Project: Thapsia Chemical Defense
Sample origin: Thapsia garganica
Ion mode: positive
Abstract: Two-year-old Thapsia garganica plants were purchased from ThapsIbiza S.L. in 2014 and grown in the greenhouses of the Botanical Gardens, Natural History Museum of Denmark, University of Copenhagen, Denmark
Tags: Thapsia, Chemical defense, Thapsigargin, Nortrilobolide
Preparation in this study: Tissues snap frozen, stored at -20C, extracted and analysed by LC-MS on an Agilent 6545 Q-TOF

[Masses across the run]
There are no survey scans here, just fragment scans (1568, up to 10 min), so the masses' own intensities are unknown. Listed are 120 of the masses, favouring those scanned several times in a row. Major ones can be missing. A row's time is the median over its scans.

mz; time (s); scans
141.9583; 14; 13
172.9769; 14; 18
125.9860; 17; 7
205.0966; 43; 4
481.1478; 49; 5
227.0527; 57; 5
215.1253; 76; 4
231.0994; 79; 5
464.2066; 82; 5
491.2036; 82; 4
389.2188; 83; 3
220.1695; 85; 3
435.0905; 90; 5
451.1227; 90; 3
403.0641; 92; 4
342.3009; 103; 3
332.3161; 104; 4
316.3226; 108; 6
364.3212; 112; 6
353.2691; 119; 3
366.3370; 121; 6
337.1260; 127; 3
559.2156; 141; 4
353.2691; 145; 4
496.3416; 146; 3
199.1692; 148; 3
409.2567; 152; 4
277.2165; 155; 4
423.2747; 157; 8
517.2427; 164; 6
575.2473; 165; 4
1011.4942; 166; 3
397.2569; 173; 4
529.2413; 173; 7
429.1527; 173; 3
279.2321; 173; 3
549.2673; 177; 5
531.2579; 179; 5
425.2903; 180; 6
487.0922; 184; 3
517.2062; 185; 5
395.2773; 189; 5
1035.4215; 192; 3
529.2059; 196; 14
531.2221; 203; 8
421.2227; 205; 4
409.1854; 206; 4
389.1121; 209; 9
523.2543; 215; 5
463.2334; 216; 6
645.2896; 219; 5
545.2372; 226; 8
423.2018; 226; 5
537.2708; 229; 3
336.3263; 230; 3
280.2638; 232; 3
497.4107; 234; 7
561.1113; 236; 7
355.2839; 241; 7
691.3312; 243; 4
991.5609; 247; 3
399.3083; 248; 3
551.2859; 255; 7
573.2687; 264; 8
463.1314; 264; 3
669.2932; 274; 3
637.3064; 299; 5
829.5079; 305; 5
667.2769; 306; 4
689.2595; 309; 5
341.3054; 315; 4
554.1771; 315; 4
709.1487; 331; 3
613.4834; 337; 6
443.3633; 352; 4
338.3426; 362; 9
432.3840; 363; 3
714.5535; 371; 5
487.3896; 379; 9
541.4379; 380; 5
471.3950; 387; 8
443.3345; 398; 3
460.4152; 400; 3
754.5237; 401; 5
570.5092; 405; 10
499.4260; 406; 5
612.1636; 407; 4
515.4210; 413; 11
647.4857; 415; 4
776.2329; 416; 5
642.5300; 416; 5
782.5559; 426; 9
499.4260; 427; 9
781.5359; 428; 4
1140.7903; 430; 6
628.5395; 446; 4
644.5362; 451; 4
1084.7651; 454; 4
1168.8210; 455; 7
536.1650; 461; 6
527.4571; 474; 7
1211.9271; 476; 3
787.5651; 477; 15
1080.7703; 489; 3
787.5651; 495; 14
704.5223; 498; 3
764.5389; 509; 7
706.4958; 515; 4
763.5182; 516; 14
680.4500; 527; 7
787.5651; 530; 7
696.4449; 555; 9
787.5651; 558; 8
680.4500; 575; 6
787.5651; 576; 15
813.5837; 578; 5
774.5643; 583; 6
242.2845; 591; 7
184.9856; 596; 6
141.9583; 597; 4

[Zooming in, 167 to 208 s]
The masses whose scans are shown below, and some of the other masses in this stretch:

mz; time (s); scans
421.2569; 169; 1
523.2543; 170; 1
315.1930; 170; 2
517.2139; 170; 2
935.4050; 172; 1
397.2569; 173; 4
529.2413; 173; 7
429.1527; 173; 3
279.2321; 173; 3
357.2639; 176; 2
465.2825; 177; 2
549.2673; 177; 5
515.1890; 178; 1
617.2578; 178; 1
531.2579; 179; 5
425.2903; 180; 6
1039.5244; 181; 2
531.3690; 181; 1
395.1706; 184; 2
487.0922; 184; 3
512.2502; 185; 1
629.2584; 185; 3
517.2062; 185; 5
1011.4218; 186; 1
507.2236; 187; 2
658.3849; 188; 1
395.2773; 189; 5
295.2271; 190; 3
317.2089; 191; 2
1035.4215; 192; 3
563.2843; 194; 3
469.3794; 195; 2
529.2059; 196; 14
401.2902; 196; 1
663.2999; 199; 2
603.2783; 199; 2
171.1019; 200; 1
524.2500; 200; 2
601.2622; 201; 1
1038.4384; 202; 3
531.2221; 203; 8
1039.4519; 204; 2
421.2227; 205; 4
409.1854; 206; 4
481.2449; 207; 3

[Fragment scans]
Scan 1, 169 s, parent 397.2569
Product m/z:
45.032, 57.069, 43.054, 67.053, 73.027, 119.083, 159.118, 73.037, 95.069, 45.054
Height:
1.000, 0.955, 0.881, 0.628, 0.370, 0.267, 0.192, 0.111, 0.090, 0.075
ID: Ion formula probably C22H37O6+. A better scan would help confirm this.

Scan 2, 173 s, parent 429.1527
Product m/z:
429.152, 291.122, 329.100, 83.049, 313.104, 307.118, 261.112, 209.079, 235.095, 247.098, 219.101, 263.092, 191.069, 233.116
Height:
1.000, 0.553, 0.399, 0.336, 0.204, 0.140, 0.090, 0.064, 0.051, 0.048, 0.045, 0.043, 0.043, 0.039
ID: Likely formula C21H26O8 ([M+Na]+, ion C21H26NaO8+). Confidence 0.80.

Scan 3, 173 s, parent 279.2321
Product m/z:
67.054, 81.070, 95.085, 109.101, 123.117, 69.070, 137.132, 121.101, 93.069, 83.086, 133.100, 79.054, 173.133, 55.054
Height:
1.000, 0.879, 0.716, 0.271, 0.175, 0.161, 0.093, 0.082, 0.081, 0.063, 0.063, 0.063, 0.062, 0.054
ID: The ion is C18H31O2+. Confidence 1.00. Likely class: Fatty Acyls.

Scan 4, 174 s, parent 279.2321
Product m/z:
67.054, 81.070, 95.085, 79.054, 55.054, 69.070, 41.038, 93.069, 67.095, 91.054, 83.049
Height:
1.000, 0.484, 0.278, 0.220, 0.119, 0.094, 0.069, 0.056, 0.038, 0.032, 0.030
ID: Likely formula C18H30O2 ([M+H]+, ion C18H31O2+). Confidence 0.74.

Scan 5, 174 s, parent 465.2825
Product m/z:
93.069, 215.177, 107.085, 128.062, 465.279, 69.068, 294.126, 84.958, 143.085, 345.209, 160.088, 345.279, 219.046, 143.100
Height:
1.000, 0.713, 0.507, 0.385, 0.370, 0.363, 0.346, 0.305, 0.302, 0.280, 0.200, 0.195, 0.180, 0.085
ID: Small ions: 143.085 C11H11+, 107.085 C8H11+.

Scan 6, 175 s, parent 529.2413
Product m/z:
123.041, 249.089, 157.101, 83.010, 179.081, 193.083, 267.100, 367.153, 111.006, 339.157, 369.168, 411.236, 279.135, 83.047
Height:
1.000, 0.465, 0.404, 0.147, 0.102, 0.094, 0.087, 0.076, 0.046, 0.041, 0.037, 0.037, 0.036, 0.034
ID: Ion formula probably C27H38NaO9+. Confidence 0.57.
Possible structures for C27H38O9 [M+Na]+ (probability):
CC=C(C)C(=O)OC1C=C(C)C2C3OC(=O)C(C)(O)C3C(OC(=O)C(C)CC)CC(C)(OC(C)=O)C12, p=0.21
none of these, p=0.79

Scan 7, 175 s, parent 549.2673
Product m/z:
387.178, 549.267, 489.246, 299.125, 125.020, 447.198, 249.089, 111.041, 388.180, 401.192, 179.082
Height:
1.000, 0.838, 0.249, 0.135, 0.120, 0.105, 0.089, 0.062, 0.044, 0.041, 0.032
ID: Neutral losses: C2H4O2 to 489.246. Ion formula probably C27H42NaO10+. Confidence 0.71.

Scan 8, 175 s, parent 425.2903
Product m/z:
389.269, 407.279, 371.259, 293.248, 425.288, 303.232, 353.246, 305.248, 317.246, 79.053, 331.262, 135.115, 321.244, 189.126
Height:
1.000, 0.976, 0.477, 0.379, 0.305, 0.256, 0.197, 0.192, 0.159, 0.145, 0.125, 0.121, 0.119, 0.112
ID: Neutral losses: H2O to 407.279, 2 H2O to 389.269, C5H8O4 to 293.248. Likely formula C24H40O6 ([M+H]+, ion C24H41O6+). Confidence 0.70.

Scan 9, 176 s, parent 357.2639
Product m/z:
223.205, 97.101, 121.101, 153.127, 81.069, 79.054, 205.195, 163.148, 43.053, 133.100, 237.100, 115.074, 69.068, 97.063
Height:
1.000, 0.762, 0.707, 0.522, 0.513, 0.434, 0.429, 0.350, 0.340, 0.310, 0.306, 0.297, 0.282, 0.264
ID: Small ions: 153.127 C10H17O+, 121.101 C9H13+, 97.101 C7H13+, 81.069 C6H9+, 79.054 C6H7+. Tentative formulas, best first: C20H37O5+, score 0.63. Top candidate: [M+H]+ of C20H36O5.

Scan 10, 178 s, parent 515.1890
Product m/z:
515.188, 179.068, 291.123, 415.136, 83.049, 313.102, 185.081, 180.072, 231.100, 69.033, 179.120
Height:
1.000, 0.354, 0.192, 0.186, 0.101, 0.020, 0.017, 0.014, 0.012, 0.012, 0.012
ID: Likely formula C25H32O10 ([M+Na]+, ion C25H32NaO10+). Confidence 0.98. Likely class: Benzodioxoles.

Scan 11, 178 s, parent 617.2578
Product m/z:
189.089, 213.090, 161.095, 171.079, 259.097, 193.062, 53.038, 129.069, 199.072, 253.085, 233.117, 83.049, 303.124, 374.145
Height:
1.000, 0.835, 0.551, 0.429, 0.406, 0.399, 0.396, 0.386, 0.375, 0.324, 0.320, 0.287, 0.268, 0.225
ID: Tentatively CC=C(C)C(=O)OC1C(C)=C2C(C1OC(=O)CCC)C(C)(OC(C)=O)CC(OC(=O)CCC)C1(O)C2OC(=O)C1(C)O (C30H42O12, [M+Na]+). A better scan would help confirm this. Confidence 0.64.
Possible structures for C30H42O12 [M+Na]+ (probability):
CC=C(C)C(=O)OC1C(C)=C2C(C1OC(=O)CCC)C(C)(OC(C)=O)CC(OC(=O)CCC)C1(O)C2OC(=O)C1(C)O, p=0.64
none of these, p=0.36

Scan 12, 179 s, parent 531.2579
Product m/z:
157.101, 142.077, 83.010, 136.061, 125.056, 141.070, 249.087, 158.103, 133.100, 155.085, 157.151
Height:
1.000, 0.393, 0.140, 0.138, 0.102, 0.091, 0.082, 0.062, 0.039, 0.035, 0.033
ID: Likely formula C27H40O9 ([M+Na]+, ion C27H40NaO9+). This ion alone may not settle the call. Confidence 0.73.

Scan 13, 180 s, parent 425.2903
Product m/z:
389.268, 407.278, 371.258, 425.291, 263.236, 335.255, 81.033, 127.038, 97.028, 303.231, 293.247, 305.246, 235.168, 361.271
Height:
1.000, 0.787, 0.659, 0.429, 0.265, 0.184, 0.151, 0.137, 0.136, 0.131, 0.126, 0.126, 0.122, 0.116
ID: Ion formula probably C24H41O6+. Confidence 0.80.

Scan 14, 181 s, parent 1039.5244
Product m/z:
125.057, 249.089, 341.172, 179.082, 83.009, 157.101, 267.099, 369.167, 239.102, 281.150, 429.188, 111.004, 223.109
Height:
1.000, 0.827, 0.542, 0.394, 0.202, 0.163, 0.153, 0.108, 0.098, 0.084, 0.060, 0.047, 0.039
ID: Appears at about the same time as scan 12, and the two masses fit one molecule, C27H40O9, as [M+Na]+ there and [2M+Na]+ here. So this ion is probably C54H80NaO18+.

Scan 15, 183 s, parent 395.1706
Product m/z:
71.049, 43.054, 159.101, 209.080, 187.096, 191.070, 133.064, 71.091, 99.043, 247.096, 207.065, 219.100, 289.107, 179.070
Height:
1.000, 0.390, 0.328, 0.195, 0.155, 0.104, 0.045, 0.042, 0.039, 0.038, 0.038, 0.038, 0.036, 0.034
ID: Ion formula probably C20H27O8+. Confidence 0.51.
Possible structures for C20H28O9 [M+H-H2O]+ (probability):
CCCC(=O)OC(C)C(C)(O)C(=O)OC(C)C(O)c1cc(OC)c2c(c1)OCO2, p=0.18
none of these, p=0.82

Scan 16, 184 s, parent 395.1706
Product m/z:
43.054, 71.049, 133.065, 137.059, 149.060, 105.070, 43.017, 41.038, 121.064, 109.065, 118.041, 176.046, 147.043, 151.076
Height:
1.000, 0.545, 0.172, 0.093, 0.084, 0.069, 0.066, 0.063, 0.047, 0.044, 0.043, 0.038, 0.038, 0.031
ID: Likely formula C20H26O8 ([M+H]+, ion C20H27O8+). A better scan would help confirm this. Confidence 0.80.

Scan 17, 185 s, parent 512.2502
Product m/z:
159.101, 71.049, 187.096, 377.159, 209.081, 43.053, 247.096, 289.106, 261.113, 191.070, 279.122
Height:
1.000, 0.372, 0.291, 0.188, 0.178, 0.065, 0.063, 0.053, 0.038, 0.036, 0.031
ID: Likely formula C25H34O10 ([M+NH4]+, ion C25H38NO10+). Confidence 0.96.
Possible structures for C25H34O10 [M+NH4]+ (probability):
CC=C(C)C(=O)OC(c1cc(OC)c2c(c1)OCO2)C(C)OC(=O)C(C)(O)C(C)OC(=O)CCC, p=0.14
none of these, p=0.86

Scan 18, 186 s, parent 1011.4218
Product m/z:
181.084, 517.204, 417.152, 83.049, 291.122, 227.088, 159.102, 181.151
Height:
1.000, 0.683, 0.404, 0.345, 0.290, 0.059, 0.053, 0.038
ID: Comes out with scan 17, and the two masses fit one molecule, C25H34O10, as [M+NH4]+ there and [2M+Na]+ here. That would make the ion C50H68NaO20+.

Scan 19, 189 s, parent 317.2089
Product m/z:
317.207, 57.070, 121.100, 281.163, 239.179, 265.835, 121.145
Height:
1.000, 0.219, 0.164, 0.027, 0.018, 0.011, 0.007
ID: Likely formula C18H30O3 ([M+Na]+, ion C18H30NaO3+). Confidence 0.71.
Possible structures for C18H30O3 [M+Na]+ (probability):
NP-40, CC(C)(C)CC(C)(C)c1ccc(OCCOCCO)cc1, p=0.42
none of these, p=0.58

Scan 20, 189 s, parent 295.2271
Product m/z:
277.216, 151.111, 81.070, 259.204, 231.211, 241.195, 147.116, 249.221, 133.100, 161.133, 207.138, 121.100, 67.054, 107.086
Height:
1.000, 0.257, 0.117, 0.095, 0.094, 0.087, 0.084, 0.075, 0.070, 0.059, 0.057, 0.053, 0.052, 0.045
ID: Elutes with scan 19, and together they fit one molecule, C18H30O3, as [M+Na]+ there and [M+H]+ here. So this ion is probably C18H31O3+.

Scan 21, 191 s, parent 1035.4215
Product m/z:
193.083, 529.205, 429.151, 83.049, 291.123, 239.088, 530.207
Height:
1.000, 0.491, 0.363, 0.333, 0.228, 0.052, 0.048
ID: The ion is C52H68NaO20+. Confidence 0.93.

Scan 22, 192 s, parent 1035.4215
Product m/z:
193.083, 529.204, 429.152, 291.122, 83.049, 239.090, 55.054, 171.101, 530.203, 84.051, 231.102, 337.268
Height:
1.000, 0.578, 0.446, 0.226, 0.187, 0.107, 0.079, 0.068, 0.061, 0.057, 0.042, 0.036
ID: The ion is C52H68NaO20+. Confidence 0.93.

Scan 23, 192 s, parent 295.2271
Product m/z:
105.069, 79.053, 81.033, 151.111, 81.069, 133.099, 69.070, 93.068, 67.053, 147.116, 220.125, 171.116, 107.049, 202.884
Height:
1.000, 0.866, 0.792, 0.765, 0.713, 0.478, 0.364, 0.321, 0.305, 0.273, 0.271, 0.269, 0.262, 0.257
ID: Appears at about the same time as scan 19, and together they fit one molecule, C18H30O3, as [M+Na]+ there and [M+H]+ here. The ion is then C18H31O3+.

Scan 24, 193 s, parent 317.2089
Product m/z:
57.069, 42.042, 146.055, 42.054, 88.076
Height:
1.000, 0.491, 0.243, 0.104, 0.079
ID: The ion is C18H30NaO3+. This ion alone may not settle the call. Confidence 0.98.

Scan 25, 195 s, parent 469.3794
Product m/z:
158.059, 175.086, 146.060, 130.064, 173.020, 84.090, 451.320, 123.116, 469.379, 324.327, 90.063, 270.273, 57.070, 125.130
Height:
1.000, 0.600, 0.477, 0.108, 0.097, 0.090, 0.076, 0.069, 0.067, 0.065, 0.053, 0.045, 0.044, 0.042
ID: Ion formula probably C30H49N2O2+. Confidence 0.83.

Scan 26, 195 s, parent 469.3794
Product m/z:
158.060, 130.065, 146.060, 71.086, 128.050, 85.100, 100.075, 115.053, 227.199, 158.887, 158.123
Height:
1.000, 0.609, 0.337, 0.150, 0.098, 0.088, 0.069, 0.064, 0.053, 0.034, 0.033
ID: The ion is C30H49N2O2+. Confidence 0.93.

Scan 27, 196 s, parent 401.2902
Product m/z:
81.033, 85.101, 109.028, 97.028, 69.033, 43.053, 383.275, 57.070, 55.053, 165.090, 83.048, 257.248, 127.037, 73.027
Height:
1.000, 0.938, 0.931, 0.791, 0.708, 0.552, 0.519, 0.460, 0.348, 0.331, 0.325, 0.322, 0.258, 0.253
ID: Ion formula probably C22H41O6+. Confidence 0.87.
Possible structures for C22H42O7 [M+H-H2O]+ (probability):
CCCCCCCCCCCCCCCC(=O)OCC1OC(O)C(O)C(O)C1O, p=0.19
none of these, p=0.81

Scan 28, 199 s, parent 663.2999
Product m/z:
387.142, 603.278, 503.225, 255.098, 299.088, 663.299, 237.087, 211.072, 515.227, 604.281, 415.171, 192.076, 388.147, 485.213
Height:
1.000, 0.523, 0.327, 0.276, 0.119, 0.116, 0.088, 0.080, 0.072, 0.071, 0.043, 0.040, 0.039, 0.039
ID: Likely formula C32H48O13 ([M+Na]+, ion C32H48NaO13+). Confidence 0.93.

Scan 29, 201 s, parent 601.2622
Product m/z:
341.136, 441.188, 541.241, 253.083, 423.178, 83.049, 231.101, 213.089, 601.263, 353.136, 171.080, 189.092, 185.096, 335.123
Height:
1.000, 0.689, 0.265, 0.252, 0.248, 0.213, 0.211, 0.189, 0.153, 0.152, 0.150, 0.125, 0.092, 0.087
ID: Likely formula C30H42O11 ([M+Na]+, ion C30H42NaO11+). Confidence 0.97.

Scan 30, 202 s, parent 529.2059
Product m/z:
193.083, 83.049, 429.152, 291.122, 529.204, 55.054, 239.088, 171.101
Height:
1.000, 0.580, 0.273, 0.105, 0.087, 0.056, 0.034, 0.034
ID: Likely Neohelmanthicin A, CC=C(C)C(=O)OC(c1cc(OC)c2c(c1)OCO2)C(C)OC(=O)C(C)(O)C(C)OC(=O)C(C)=CC (C26H34O10, [M+Na]+). Confidence 0.73.
Possible structures for C26H34O10 [M+Na]+ (probability):
Neohelmanthicin A, CC=C(C)C(=O)OC(c1cc(OC)c2c(c1)OCO2)C(C)OC(=O)C(C)(O)C(C)OC(=O)C(C)=CC, p=0.73
CC=C(C)C(=O)OC(c1cc(OC)c2c(c1)OCO2)C(C)OC(=O)C(C)(OC(=O)C(C)=CC)C(C)O, p=0.03
none of these, p=0.24

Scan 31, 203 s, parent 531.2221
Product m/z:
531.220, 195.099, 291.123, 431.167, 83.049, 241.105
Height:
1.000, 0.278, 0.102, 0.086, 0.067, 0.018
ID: Tentatively CC=C(C)C(=O)OC(c1cc(OC)c2c(c1)OCO2)C(C)OC(=O)C(C)(O)C(C)OC(=O)CC(C)C or a related isomer (C26H36O10, [M+Na]+). Confidence 0.53. Likely class: Benzodioxoles.
Possible structures for C26H36O10 [M+Na]+ (probability):
CC=C(C)C(=O)OC(c1cc(OC)c2c(c1)OCO2)C(C)OC(=O)C(C)(O)C(C)OC(=O)CC(C)C, p=0.37
CC=C(C)C(=O)OC(c1cc(OC)c2c(c1)OCO2)C(C)OC(=O)C(C)(O)C(C)OC(=O)C(C)CC, p=0.26
COc1cc(C(OC(=O)C=C(C)C)C(C)OC(=O)C(C)(O)C(C)OC(=O)CC(C)C)cc2c1OCO2, p=0.07
none of these, p=0.30

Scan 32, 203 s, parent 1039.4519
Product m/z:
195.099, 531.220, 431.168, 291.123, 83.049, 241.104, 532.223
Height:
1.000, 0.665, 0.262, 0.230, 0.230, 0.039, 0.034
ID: Appears at about the same time as scan 31, and together they fit one molecule, C26H36O10, as [M+Na]+ there and [2M+Na]+ here. The ion is then C52H72NaO20+.

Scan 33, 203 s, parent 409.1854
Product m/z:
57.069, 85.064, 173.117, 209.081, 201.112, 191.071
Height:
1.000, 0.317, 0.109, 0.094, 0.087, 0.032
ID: Ion formula probably C21H29O8+. Confidence 0.51.

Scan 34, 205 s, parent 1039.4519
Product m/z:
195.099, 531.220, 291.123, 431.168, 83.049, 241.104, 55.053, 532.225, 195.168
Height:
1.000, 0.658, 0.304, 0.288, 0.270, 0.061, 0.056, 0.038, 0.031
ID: Appears at about the same time as scan 31, and the two masses fit one molecule, C26H36O10, as [M+Na]+ there and [2M+Na]+ here. So this ion is probably C52H72NaO20+.

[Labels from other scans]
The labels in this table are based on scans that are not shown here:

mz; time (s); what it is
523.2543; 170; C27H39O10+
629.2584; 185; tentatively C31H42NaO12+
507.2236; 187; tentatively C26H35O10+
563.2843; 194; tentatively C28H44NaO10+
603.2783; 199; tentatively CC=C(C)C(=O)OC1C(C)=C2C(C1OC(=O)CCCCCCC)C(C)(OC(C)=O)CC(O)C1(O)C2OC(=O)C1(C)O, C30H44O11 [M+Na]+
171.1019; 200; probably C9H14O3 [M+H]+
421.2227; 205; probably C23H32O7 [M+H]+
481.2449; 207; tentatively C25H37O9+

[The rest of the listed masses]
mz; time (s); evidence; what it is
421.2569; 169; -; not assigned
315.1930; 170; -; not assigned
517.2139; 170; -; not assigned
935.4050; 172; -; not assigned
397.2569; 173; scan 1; tentatively C22H37O6+
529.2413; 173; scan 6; tentatively C27H38NaO9+
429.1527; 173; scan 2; probably C21H26O8 [M+Na]+
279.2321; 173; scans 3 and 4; probably C18H30O2 [M+H]+
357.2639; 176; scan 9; not assigned
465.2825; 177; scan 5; not assigned
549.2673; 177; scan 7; tentatively C27H42NaO10+
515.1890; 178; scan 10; probably C25H32O10 [M+Na]+
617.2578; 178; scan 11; tentatively CC=C(C)C(=O)OC1C(C)=C2C(C1OC(=O)CCC)C(C)(OC(C)=O)CC(OC(=O)CCC)C1(O)C2OC(=O)C1(C)O, C30H42O12 [M+Na]+
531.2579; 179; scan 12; probably C27H40O9 [M+Na]+
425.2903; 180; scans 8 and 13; probably C24H40O6 [M+H]+
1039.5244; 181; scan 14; tentatively C54H80NaO18+
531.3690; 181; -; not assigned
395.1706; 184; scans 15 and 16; probably C20H26O8 [M+H]+
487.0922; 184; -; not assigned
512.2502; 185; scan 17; probably C25H34O10 [M+NH4]+
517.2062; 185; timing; probably [M+Na]+ of the molecule that gives 512.2502 (C25H34O10)
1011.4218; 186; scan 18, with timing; probably [2M+Na]+ of the molecule that gives 512.2502 (C25H34O10)
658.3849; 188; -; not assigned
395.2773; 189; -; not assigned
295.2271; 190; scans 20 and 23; probably C18H30O3 [M+H]+
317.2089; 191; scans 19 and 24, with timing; probably [M+Na]+ of the molecule that gives 295.2271 (C18H30O3)
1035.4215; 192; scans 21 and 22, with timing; probably [2M+Na]+ of the molecule that gives 529.2059 (likely Neohelmanthicin A)
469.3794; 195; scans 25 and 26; tentatively C30H49N2O2+
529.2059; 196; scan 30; likely Neohelmanthicin A, C26H34O10 [M+Na]+
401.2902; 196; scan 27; tentatively C22H41O6+
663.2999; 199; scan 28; probably C32H48O13 [M+Na]+
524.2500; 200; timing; probably [M+NH4]+ of the molecule that gives 529.2059 (likely Neohelmanthicin A)
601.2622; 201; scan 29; probably C30H42O11 [M+Na]+
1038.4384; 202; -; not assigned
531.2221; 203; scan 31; tentatively CC=C(C)C(=O)OC(c1cc(OC)c2c(c1)OCO2)C(C)OC(=O)C(C)(O)C(C)OC(=O)CC(C)C or an isomer, C26H36O10 [M+Na]+
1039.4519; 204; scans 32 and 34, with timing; probably [2M+Na]+ of the molecule that gives 531.2221 (C26H36O10)
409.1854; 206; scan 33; tentatively C21H29O8+

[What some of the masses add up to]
- At 185 s, 3 masses probably come from one molecule, C25H34O10: 512.2502 [M+NH4]+, 517.2062 [M+Na]+ and 1011.4218 [2M+Na]+.
- At 190 s, 2 masses probably come from one molecule, C18H30O3: 295.2271 [M+H]+ and 317.2089 [M+Na]+.
- At 196 s, 3 masses probably come from one molecule, likely Neohelmanthicin A (C26H34O10): 529.2059 [M+Na]+, 524.2500 [M+NH4]+ and 1035.4215 [2M+Na]+.
- At 203 s, 2 masses probably come from one molecule, tentatively CC=C(C)C(=O)OC(c1cc(OC)c2c(c1)OCO2)C(C)OC(=O)C(C)(O)C(C)OC(=O)CC(C)C or an isomer (C26H36O10): 531.2221 [M+Na]+ and 1039.4519 [2M+Na]+.